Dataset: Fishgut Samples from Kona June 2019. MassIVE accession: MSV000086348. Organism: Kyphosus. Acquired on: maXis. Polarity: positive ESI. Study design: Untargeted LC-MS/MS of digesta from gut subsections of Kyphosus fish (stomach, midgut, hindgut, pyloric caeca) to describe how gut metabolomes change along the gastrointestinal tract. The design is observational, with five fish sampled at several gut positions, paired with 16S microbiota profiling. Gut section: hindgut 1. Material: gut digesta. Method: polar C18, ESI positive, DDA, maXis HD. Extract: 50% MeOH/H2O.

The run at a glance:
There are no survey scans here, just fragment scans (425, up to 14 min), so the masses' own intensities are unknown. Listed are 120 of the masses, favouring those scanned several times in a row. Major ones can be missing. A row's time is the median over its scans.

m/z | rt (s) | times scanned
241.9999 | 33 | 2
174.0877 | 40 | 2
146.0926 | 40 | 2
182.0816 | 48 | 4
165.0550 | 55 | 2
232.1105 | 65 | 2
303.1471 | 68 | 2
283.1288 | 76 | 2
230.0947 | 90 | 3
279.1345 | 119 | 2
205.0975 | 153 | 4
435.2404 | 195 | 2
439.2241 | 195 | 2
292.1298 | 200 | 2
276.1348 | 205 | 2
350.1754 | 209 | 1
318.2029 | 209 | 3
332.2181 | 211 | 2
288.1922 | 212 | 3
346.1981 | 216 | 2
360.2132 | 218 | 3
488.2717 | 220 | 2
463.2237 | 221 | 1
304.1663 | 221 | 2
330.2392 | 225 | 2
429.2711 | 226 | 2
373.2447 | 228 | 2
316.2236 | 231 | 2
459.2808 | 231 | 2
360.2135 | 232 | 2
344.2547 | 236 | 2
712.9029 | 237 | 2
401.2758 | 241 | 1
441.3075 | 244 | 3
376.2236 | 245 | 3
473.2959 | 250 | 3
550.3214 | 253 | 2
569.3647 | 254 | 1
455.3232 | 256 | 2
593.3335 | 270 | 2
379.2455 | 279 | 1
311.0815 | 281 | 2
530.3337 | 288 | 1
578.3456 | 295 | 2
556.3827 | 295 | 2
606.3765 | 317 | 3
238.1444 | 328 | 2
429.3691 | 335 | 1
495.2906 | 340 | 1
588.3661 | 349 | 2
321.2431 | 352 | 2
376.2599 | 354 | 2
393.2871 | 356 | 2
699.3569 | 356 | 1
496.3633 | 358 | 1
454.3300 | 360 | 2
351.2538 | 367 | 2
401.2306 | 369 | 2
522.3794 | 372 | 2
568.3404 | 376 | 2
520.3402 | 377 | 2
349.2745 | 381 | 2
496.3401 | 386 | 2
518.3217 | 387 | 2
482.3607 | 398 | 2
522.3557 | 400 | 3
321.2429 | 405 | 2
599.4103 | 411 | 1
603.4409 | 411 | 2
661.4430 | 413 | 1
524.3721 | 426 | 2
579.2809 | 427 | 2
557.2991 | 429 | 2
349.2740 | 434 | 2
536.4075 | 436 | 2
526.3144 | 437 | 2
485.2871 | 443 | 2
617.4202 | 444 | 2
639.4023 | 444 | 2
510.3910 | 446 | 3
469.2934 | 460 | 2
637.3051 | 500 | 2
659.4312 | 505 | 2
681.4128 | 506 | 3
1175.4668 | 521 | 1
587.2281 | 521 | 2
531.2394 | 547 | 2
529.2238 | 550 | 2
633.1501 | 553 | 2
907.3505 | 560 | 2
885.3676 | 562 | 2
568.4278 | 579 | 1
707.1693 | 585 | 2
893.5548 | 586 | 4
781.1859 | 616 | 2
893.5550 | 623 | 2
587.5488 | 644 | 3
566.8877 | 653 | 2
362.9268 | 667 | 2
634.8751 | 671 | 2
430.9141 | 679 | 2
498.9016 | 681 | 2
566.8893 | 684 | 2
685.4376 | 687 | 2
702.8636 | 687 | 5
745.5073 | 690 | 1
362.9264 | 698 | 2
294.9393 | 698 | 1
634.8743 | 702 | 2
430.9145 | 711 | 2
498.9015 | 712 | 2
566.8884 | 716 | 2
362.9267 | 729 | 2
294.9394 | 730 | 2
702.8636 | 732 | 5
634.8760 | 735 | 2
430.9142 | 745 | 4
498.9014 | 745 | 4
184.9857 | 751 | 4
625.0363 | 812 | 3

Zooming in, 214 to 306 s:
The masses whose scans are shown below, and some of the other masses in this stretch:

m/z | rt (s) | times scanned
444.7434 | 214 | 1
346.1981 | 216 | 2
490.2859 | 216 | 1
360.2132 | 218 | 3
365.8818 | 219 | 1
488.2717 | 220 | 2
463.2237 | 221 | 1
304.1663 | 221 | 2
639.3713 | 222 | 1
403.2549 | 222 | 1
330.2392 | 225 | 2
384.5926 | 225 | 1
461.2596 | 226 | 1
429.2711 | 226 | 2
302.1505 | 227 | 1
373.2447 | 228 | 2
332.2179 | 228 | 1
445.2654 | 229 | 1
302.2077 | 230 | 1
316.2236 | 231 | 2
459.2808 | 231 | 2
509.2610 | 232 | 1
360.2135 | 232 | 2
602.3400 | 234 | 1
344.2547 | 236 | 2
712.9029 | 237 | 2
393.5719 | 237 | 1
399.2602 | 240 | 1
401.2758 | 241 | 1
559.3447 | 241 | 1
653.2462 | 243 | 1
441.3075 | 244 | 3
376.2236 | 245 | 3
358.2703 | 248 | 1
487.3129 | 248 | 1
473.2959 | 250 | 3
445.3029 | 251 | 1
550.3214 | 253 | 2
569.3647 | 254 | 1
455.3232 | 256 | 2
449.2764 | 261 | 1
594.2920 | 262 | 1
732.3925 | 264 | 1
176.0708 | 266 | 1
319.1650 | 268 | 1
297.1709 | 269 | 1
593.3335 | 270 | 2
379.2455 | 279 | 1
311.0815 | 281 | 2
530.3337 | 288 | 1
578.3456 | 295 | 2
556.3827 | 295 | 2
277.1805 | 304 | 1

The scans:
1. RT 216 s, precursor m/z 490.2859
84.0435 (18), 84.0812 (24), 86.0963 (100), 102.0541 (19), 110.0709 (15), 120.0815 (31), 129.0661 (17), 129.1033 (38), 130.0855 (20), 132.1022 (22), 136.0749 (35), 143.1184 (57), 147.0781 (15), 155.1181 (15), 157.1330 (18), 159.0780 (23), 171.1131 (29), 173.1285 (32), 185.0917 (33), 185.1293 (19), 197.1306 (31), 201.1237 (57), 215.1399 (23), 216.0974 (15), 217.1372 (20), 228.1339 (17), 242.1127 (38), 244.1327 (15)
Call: Ion formula probably C21H40N5O8+. This scan alone may not settle the call.
Annotated peaks:
84.0812 C5H10N+
86.0963 C5H12N+
110.0709 C5H8N3+
120.0815 C8H10N+
129.0661 C5H9N2O2+
129.1033 C6H13N2O+
130.0855 C6H12NO2+
132.1022 C6H14NO2+
143.1184 C7H15N2O+
155.1181 C8H15N2O+
157.1330 C8H17N2O+
171.1131 C8H15N2O2+
173.1285 C8H17N2O2+
185.0917 C8H13N2O3+
185.1293 C9H17N2O2+
201.1237 C9H17N2O3+
215.1399 C10H19N2O3+
216.0974 C8H14N3O4+
228.1339 C10H18N3O3+
242.1127 C10H16N3O4+
244.1327 C15H18NO2+

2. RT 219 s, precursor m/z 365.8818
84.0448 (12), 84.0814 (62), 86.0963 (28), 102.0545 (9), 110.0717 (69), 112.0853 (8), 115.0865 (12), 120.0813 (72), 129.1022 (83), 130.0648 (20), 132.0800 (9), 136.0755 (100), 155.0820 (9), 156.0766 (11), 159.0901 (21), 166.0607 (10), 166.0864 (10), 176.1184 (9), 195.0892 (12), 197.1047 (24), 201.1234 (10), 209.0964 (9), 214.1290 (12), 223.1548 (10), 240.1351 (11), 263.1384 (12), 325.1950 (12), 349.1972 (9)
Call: Small ions: 156.0766 C6H10N3O2+, 155.0820 C7H11N2O2+, 130.0648 C9H8N+, 129.1022 C6H13N2O+, 120.0813 C8H10N+, 115.0865 C5H11N2O+, 102.0545 C4H8NO2+, 86.0963 C5H12N+, 84.0814 C5H10N+, 84.0448 C4H6NO+. Commonly read as 130.0648 (indole methylene), 120.0813 (phenylalanine immonium), 86.0963 (leucine or isoleucine immonium), though other structures fit. No confident formula. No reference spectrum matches.

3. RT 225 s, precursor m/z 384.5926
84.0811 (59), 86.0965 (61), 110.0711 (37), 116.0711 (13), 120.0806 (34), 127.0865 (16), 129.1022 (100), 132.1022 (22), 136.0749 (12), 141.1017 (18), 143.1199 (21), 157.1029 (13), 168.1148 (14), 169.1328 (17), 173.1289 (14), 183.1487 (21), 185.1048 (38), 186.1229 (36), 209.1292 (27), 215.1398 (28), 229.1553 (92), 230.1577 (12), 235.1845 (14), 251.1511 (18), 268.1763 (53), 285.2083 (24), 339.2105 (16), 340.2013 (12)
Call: Small ions: 173.1289 C8H17N2O2+, 132.1022 C6H14NO2+, 129.1022 C6H13N2O+, 127.0865 C6H11N2O+, 120.0806 C8H10N+, 116.0711 C5H10NO2+, 110.0711 C5H8N3+, 86.0965 C5H12N+, 84.0811 C5H10N+. Commonly read as 120.0806 (phenylalanine immonium), 110.0711 (histidine immonium), 86.0965 (leucine or isoleucine immonium), though other structures fit. No confident formula. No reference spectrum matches.

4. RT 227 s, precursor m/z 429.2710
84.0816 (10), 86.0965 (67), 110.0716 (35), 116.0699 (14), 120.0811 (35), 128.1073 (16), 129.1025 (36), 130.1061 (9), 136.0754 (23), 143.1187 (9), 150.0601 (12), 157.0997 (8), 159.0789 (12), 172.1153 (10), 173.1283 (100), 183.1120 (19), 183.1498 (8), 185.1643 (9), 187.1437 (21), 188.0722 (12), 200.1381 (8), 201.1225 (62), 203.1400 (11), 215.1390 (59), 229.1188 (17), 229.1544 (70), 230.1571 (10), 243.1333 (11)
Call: Ion formula probably C20H37N4O6+.
Annotated peaks:
84.0816 C5H10N+
86.0965 C5H12N+
110.0716 C5H8N3+
116.0699 C5H10NO2+
120.0811 C8H10N+
128.1073 C7H14NO+
129.1025 C6H13N2O+
136.0754 C8H10NO+
143.1187 C7H15N2O+
159.0789 C9H9N3+•
173.1283 C8H17N2O2+
183.1120 C9H15N2O2+
183.1498 C10H19N2O+
185.1643 C10H21N2O+
187.1437 C9H19N2O2+
203.1400 C9H19N2O3+
215.1390 C10H19N2O3+
229.1188 C10H17N2O4+
229.1544 C11H21N2O3+
243.1333 C11H19N2O4+

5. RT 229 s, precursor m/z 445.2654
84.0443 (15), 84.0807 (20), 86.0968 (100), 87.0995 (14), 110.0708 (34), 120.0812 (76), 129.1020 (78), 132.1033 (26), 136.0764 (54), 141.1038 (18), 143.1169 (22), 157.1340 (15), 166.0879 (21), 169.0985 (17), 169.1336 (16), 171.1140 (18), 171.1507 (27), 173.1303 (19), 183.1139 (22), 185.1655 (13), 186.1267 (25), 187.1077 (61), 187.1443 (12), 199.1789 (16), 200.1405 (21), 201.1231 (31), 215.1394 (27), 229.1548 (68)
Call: Small ions: 169.1336 C9H17N2O+, 157.1340 C8H17N2O+, 136.0764 C8H10NO+, 120.0812 C8H10N+, 110.0708 C5H8N3+, 86.0968 C5H12N+, 84.0807 C5H10N+, 84.0443 C4H6NO+. Commonly read as 136.0764 (tyrosine immonium), 120.0812 (phenylalanine immonium), 110.0708 (histidine immonium), though other structures fit. No confident formula. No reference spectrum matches.

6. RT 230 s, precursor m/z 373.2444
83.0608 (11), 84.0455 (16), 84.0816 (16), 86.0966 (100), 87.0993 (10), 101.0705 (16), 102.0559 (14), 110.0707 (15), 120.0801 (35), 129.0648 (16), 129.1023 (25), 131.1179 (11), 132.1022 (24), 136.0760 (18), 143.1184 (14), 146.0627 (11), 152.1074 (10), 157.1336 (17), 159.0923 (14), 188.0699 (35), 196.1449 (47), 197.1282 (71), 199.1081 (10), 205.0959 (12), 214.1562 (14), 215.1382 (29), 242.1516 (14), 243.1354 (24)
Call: Likely formula C17H32N4O5 ([M+H]+, ion C17H33N4O5+).
Annotated peaks:
83.0608 C4H7N2+
84.0816 C5H10N+
86.0966 C5H12N+
101.0705 C4H9N2O+
102.0559 C4H8NO2+
110.0707 C5H8N3+
120.0801 C8H10N+
129.1023 C6H13N2O+
131.1179 C6H15N2O+
132.1022 C6H14NO2+
136.0760 C8H10NO+
143.1184 C7H15N2O+
152.1074 C9H14NO+
157.1336 C8H17N2O+
159.0923 C10H11N2+
196.1449 C10H18N3O+
197.1282 C10H17N2O2+
199.1081 C9H15N2O3+

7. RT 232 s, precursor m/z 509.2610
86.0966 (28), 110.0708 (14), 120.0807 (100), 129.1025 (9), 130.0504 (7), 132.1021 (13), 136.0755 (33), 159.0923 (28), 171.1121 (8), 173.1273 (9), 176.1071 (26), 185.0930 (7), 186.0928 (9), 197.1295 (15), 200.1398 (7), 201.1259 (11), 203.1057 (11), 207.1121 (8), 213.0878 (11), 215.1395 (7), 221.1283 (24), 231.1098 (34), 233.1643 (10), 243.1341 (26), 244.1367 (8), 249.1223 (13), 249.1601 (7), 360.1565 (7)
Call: Likely formula C24H36N4O8 ([M+H]+, ion C24H37N4O8+).
Annotated peaks:
86.0966 C5H12N+
110.0708 C5H8N3+
120.0807 C8H10N+
129.1025 C6H13N2O+
130.0504 C5H8NO3+
132.1021 C6H14NO2+
136.0755 C8H10NO+
159.0923 C10H11N2+
171.1121 C8H15N2O2+
176.1071 C11H14NO+
185.0930 C8H13N2O3+
197.1295 C10H17N2O2+
200.1398 C9H18N3O2+
201.1259 C12H15N3+•
203.1057 C11H13N3O+•
207.1121 C11H15N2O2+
213.0878 C9H13N2O4+
215.1395 C10H19N2O3+
221.1283 C12H17N2O2+
231.1098 C8H15N4O4+
233.1643 C14H21N2O+
243.1341 C11H19N2O4+
249.1601 C14H21N2O2+
360.1565 C18H22N3O5+

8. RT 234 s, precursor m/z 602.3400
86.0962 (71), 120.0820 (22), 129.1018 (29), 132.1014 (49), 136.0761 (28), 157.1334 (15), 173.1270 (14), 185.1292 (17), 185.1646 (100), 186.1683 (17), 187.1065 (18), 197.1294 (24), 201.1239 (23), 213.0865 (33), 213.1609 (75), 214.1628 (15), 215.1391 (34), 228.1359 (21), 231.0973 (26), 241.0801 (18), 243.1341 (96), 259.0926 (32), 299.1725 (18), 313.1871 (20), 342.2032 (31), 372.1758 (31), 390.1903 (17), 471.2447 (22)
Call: Likely formula C27H47N5O10 ([M+H]+, ion C27H48N5O10+).
Annotated peaks:
86.0962 C5H12N+
129.1018 C6H13N2O+
132.1014 C6H14NO2+
136.0761 C8H10NO+
157.1334 C8H17N2O+
185.1292 C9H17N2O2+
185.1646 C10H21N2O+
197.1294 C10H17N2O2+
201.1239 C9H17N2O3+
213.0865 C9H13N2O4+
213.1609 C11H21N2O2+
215.1391 C10H19N2O3+
231.0973 C9H15N2O5+
243.1341 C11H19N2O4+
259.0926 C10H15N2O6+
299.1725 C13H23N4O4+
342.2032 C16H28N3O5+
372.1758 C16H26N3O7+
390.1903 C18H30O9+•
471.2447 C21H35N4O8+

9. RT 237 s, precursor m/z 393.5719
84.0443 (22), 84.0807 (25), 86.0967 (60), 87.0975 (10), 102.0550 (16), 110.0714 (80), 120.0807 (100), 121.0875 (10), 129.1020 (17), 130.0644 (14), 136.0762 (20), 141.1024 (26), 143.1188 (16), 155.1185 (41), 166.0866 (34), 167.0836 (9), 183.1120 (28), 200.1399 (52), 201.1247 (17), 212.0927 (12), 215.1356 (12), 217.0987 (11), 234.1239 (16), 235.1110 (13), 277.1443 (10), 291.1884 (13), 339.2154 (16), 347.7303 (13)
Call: Small ions: 155.1185 C8H15N2O+, 141.1024 C7H13N2O+, 136.0762 C8H10NO+, 120.0807 C8H10N+, 110.0714 C5H8N3+, 102.0550 C4H8NO2+, 86.0967 C5H12N+, 84.0807 C5H10N+, 84.0443 C4H6NO+. Commonly read as 136.0762 (tyrosine immonium), 120.0807 (phenylalanine immonium), 110.0714 (histidine immonium), though other structures fit. No confident formula. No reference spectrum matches.

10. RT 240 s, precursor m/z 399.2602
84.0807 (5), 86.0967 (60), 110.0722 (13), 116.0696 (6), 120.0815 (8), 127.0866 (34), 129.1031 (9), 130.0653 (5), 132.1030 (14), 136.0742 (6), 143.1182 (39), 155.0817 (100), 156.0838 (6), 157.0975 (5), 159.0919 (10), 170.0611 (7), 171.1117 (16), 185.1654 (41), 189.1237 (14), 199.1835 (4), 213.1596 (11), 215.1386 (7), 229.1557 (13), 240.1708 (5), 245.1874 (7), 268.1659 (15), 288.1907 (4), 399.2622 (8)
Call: Likely formula C19H34N4O5 ([M+H]+, ion C19H35N4O5+).
Annotated peaks:
84.0807 C5H10N+
86.0967 C5H12N+
110.0722 C5H8N3+
120.0815 C8H10N+
127.0866 C6H11N2O+
129.1031 C6H13N2O+
130.0653 C9H8N+
132.1030 C6H14NO2+
143.1182 C7H15N2O+
155.0817 C7H11N2O2+
157.0975 C7H13N2O2+
159.0919 C10H11N2+
170.0611 C11H8NO+
185.1654 C10H21N2O+
189.1237 C8H17N2O3+
213.1596 C11H21N2O2+
215.1386 C10H19N2O3+
229.1557 C11H21N2O3+
240.1708 C12H22N3O2+
268.1659 C13H22N3O3+
399.2622 precursor

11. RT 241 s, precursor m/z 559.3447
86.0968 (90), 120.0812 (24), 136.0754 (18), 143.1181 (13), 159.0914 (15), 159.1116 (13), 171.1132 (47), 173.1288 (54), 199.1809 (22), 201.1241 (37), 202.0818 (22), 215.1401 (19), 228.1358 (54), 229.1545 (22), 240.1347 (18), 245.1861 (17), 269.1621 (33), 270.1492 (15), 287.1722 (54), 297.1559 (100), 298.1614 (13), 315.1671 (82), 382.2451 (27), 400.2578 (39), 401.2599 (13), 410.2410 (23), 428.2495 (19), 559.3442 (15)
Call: Likely formula C25H46N6O8 ([M+H]+, ion C25H47N6O8+).
Annotated peaks:
86.0968 C5H12N+
120.0812 C8H10N+
136.0754 C8H10NO+
143.1181 C7H15N2O+
159.0914 C10H11N2+
171.1132 C8H15N2O2+
173.1288 C8H17N2O2+
199.1809 C11H23N2O+
201.1241 C9H17N2O3+
202.0818 C7H12N3O4+
215.1401 C10H19N2O3+
229.1545 C11H21N2O3+
240.1347 C11H18N3O3+
245.1861 C12H25N2O3+
269.1621 C12H21N4O3+
270.1492 C17H20NO2+
287.1722 C12H23N4O4+
315.1671 C13H23N4O5+
400.2578 C20H36N2O6+•
410.2410 C19H32N5O5+
428.2495 C19H34N5O6+
559.3442 precursor

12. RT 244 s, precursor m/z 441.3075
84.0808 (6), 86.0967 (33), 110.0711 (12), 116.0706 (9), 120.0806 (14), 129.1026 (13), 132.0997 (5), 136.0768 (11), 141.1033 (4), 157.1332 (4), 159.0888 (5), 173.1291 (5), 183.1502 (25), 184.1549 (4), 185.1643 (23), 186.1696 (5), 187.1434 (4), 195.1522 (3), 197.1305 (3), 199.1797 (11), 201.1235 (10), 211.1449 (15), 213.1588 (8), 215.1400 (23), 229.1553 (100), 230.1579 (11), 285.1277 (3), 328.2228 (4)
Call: Likely formula C22H40N4O5 ([M+H]+, ion C22H41N4O5+).
Annotated peaks:
84.0808 C5H10N+
86.0967 C5H12N+
110.0711 C5H8N3+
116.0706 C5H10NO2+
120.0806 C8H10N+
129.1026 C6H13N2O+
136.0768 C8H10NO+
173.1291 C8H17N2O2+
183.1502 C10H19N2O+
185.1643 C10H21N2O+
187.1434 C9H19N2O2+
199.1797 C11H23N2O+
201.1235 C9H17N2O3+
211.1449 C11H19N2O2+
215.1400 C10H19N2O3+
229.1553 C11H21N2O3+

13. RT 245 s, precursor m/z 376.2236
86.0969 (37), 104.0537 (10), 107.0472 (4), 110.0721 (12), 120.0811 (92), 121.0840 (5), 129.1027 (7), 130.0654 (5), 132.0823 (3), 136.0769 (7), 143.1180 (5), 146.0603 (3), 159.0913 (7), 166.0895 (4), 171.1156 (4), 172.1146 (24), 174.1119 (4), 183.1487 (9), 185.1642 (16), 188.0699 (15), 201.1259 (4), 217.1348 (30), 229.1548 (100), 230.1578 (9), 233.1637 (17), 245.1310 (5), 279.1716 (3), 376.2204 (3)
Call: Small ions: 159.0913 C10H11N2+, 129.1027 C6H13N2O+, 120.0811 C8H10N+, 86.0969 C5H12N+. Commonly read as 120.0811 (phenylalanine immonium), 86.0969 (leucine or isoleucine immonium), though other structures fit. No confident formula. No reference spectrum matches.

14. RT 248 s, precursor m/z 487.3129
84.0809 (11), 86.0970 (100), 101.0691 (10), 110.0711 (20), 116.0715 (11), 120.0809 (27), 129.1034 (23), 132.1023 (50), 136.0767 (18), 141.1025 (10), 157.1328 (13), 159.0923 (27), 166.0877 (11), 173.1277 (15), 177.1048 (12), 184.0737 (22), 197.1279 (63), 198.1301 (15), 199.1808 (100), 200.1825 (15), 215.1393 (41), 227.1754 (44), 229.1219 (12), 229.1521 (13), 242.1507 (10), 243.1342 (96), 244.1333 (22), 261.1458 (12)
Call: Ion formula C23H43N4O7+; adduct and structure open.
Annotated peaks:
84.0809 C5H10N+
86.0970 C5H12N+
110.0711 C5H8N3+
116.0715 C5H10NO2+
120.0809 C8H10N+
132.1023 C6H14NO2+
136.0767 C8H10NO+
141.1025 C7H13N2O+
157.1328 C8H17N2O+
159.0923 C10H11N2+
197.1279 C10H17N2O2+
199.1808 C11H23N2O+
215.1393 C10H19N2O3+
227.1754 C12H23N2O2+
229.1219 C15H17O2+
242.1507 C11H20N3O3+
243.1342 C11H19N2O4+
244.1333 C15H18NO2+
261.1458 C11H21N2O5+

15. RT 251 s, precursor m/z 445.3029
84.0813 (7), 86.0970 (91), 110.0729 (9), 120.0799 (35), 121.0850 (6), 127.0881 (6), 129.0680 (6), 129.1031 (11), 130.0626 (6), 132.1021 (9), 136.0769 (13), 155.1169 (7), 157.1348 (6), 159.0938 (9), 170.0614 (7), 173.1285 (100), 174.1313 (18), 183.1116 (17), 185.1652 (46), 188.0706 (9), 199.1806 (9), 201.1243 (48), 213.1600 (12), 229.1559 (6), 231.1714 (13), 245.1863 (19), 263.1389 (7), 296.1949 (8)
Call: Likely formula C21H40N4O6 ([M+H]+, ion C21H41N4O6+).
Annotated peaks:
84.0813 C5H10N+
86.0970 C5H12N+
129.1031 C6H13N2O+
132.1021 C6H14NO2+
173.1285 C8H17N2O2+
185.1652 C10H21N2O+
188.0706 C11H10NO2+
199.1806 C11H23N2O+
201.1243 C9H17N2O3+
213.1600 C11H21N2O2+
229.1559 C11H21N2O3+
231.1714 C11H23N2O3+
245.1863 C12H25N2O3+

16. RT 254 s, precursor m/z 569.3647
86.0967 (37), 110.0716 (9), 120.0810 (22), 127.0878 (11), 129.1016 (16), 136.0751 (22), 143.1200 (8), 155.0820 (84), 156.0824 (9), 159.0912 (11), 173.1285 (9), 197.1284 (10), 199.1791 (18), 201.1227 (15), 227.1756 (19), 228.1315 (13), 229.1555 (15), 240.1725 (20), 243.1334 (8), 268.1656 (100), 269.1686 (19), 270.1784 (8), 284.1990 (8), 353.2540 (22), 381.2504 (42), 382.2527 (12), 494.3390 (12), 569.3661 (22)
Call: Likely formula C27H48N6O7 ([M+H]+, ion C27H49N6O7+).
Annotated peaks:
86.0967 C5H12N+
110.0716 C5H8N3+
120.0810 C8H10N+
129.1016 C6H13N2O+
136.0751 C8H10NO+
155.0820 C7H11N2O2+
159.0912 C10H11N2+
173.1285 C8H17N2O2+
197.1284 C10H17N2O2+
201.1227 C9H17N2O3+
227.1756 C12H23N2O2+
228.1315 C5H18N5O5+
229.1555 C11H21N2O3+
243.1334 C11H19N2O4+
268.1656 C13H22N3O3+
270.1784 C8H24N5O5+
381.2504 C19H33N4O4+
569.3661 precursor

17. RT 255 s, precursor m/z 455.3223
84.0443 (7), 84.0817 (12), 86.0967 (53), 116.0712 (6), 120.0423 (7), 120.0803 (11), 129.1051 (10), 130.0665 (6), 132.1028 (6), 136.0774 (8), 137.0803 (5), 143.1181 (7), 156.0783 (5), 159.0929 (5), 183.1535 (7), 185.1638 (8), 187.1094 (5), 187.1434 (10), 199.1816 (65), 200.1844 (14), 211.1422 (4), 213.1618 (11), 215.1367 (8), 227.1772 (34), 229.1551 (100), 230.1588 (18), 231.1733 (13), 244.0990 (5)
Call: Likely formula C23H42N4O5 ([M+H]+, ion C23H43N4O5+).
Annotated peaks:
84.0443 C4H6NO+
84.0817 C5H10N+
86.0967 C5H12N+
116.0712 C5H10NO2+
120.0803 C8H10N+
132.1028 C6H14NO2+
137.0803 C5H13O4+
143.1181 C7H15N2O+
187.1434 C9H19N2O2+
199.1816 C11H23N2O+
229.1551 C11H21N2O3+
231.1733 C14H21N3+•

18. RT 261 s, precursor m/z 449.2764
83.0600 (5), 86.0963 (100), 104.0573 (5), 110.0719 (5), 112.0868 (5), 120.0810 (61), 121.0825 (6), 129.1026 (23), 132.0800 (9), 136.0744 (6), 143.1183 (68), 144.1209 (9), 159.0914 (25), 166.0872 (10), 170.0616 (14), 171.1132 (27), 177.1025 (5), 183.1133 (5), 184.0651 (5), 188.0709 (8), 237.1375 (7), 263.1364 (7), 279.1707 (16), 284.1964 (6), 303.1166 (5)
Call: Likely formula C23H36N4O5 ([M+H]+, ion C23H37N4O5+).
Annotated peaks:
83.0600 C4H7N2+
86.0963 C5H12N+
110.0719 C5H8N3+
112.0868 C5H10N3+
120.0810 C8H10N+
129.1026 C6H13N2O+
132.0800 C9H10N+
143.1183 C7H15N2O+
159.0914 C10H11N2+
166.0872 C9H12NO2+
171.1132 C8H15N2O2+
177.1025 C10H13N2O+
183.1133 C9H15N2O2+
188.0709 C11H10NO2+
263.1364 C9H19N4O5+
279.1707 C15H23N2O3+
284.1964 C14H26N3O3+

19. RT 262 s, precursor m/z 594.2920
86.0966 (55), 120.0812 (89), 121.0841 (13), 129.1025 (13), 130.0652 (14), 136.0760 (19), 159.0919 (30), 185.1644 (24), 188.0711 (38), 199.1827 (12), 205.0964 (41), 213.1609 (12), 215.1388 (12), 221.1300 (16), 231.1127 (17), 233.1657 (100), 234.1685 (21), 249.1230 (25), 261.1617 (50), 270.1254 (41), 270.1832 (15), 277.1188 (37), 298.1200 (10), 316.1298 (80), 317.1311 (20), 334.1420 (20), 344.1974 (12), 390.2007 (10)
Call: Likely formula C31H39N5O7 ([M+H]+, ion C31H40N5O7+).
Annotated peaks:
86.0966 C5H12N+
120.0812 C8H10N+
129.1025 C6H13N2O+
130.0652 C9H8N+
136.0760 C8H10NO+
159.0919 C10H11N2+
185.1644 C10H21N2O+
188.0711 C11H10NO2+
213.1609 C11H21N2O2+
215.1388 C10H19N2O3+
231.1127 C13H15N2O2+
233.1657 C14H21N2O+
249.1230 C13H17N2O3+
270.1254 C17H18O3+•
277.1188 C14H17N2O4+
316.1298 C16H18N3O4+
344.1974 C19H26N3O3+
Structure candidates for C31H39N5O7 [M+H]+, most likely first:
CC(C)CC(N)C(=O)NC(Cc1ccccc1)C(=O)NC(CCC(=O)O)C(=O)NC(Cc1c[nH]c2ccccc12)C(=O)O (in silico): 9%
CCC(C)C(N)C(=O)NC(Cc1ccccc1)C(=O)NC(CCC(=O)O)C(=O)NC(Cc1c[nH]c2ccccc12)C(=O)O (in silico): 6%
not listed: 85%

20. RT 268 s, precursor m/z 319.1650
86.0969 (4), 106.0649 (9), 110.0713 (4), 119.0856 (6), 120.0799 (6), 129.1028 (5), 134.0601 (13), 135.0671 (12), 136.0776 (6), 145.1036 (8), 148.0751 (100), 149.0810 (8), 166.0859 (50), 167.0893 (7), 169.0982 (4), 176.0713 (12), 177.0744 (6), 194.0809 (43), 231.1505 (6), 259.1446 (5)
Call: Likely formula C17H22N2O4 ([M+H]+, ion C17H23N2O4+).
Annotated peaks:
86.0969 C5H12N+
106.0649 C7H8N+
119.0856 C9H11+
120.0799 C8H10N+
129.1028 C6H13N2O+
134.0601 C8H8NO+
135.0671 C8H9NO+•
148.0751 C9H10NO+
166.0859 C9H12NO2+
169.0982 C8H13N2O2+
176.0713 C10H10NO2+
194.0809 C10H12NO3+
231.1505 C14H19N2O+ (C3H4O3 lost)
259.1446 C15H19N2O2+ (C2H4O2 lost)

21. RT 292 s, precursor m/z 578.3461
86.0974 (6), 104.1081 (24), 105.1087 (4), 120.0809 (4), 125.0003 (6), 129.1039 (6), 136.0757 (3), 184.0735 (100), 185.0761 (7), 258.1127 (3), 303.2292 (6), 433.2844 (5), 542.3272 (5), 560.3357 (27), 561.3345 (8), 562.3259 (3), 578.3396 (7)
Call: Level 3: related to LPC 18:2, with +C2H2O2 (+58.0055 Da). 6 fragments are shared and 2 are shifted. That gives C28H52NO9P ([M+H]+). The formula is firmer than the structure.
Annotated peaks:
86.0974 C5H12N+
104.1081 C5H14NO+
125.0003 C2H6O4P+
184.0735 C5H15NO4P+
560.3357 C28H51NO8P+ (H2O lost)
578.3396 precursor

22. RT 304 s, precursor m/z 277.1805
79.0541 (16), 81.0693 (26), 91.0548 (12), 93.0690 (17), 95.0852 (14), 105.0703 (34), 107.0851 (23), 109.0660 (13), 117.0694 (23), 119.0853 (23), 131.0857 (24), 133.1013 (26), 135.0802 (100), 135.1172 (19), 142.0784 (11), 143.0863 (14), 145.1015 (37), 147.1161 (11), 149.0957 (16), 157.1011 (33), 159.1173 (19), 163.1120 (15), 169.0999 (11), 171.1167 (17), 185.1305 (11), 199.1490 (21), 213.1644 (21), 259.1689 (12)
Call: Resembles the [M+H]+ spectrum of Glechomafuran (Cc1coc2c1CC1OC1(C)CCC1OC1(C)C2, m/z 249.1485); the precursor differs by +C2H4. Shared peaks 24, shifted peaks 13. That gives C17H24O3 ([M+H]+). The scaffold is a hypothesis.
Annotated peaks:
79.0541 C6H7+
81.0693 C6H9+
91.0548 C7H7+
93.0690 C7H9+
95.0852 C7H11+
105.0703 C8H9+
107.0851 C8H11+
117.0694 C9H9+
119.0853 C9H11+
131.0857 C10H11+
133.1013 C10H13+
135.0802 C9H11O+
135.1172 C10H15+
142.0784 C11H10+•
143.0863 C11H11+
145.1015 C11H13+
147.1161 C11H15+
149.0957 C10H13O+
157.1011 C12H13+
159.1173 C12H15+
163.1120 C11H15O+
171.1167 C13H15+
199.1490 C15H19+ (C2H6O3 lost)
213.1644 C16H21+ (CH2O2 + H2O lost)
259.1689 C17H23O2+ (H2O lost)

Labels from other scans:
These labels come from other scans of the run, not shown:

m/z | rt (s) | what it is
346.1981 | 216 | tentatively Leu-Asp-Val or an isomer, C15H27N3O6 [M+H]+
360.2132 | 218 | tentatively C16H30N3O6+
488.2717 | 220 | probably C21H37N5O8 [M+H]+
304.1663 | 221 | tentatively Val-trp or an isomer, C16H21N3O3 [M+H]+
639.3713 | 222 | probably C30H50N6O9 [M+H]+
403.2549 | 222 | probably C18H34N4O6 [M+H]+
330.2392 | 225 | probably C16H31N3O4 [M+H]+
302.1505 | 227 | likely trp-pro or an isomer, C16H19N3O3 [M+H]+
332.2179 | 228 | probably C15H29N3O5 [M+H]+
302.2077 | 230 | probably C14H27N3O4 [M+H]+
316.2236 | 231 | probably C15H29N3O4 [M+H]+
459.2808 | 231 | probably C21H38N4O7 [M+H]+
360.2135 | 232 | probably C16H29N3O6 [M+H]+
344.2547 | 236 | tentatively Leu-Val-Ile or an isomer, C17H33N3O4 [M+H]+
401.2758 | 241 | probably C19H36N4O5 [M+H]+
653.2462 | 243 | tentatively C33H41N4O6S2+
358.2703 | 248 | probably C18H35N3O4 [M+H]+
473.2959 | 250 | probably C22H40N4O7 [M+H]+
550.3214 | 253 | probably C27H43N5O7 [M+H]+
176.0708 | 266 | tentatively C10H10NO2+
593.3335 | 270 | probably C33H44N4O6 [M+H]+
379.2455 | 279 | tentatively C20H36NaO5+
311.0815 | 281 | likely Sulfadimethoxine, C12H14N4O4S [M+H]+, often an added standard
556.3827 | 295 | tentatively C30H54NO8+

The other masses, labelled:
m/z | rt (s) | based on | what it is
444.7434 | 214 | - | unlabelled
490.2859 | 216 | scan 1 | tentatively C21H40N5O8+
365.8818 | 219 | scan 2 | unlabelled
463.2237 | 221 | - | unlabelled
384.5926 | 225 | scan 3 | unlabelled
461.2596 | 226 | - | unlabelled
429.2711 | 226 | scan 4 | tentatively C20H37N4O6+
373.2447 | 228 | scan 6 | probably C17H32N4O5 [M+H]+
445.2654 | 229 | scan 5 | unlabelled
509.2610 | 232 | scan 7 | probably C24H36N4O8 [M+H]+
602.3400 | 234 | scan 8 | probably C27H47N5O10 [M+H]+
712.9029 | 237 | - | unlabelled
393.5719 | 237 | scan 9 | unlabelled
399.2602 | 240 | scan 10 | probably C19H34N4O5 [M+H]+
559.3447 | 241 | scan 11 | probably C25H46N6O8 [M+H]+
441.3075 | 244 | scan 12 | probably C22H40N4O5 [M+H]+
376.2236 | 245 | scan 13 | unlabelled
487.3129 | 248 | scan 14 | C23H43N4O7+
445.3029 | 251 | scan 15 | probably C21H40N4O6 [M+H]+
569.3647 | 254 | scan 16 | probably C27H48N6O7 [M+H]+
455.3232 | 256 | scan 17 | probably C23H42N4O5 [M+H]+
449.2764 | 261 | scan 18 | probably C23H36N4O5 [M+H]+
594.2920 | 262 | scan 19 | probably C31H39N5O7 [M+H]+
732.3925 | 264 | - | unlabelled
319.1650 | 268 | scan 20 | probably C17H22N2O4 [M+H]+
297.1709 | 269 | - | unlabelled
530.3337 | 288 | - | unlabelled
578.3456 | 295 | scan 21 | probably C28H52NO9P [M+H]+
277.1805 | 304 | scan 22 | probably C17H24O3 [M+H]+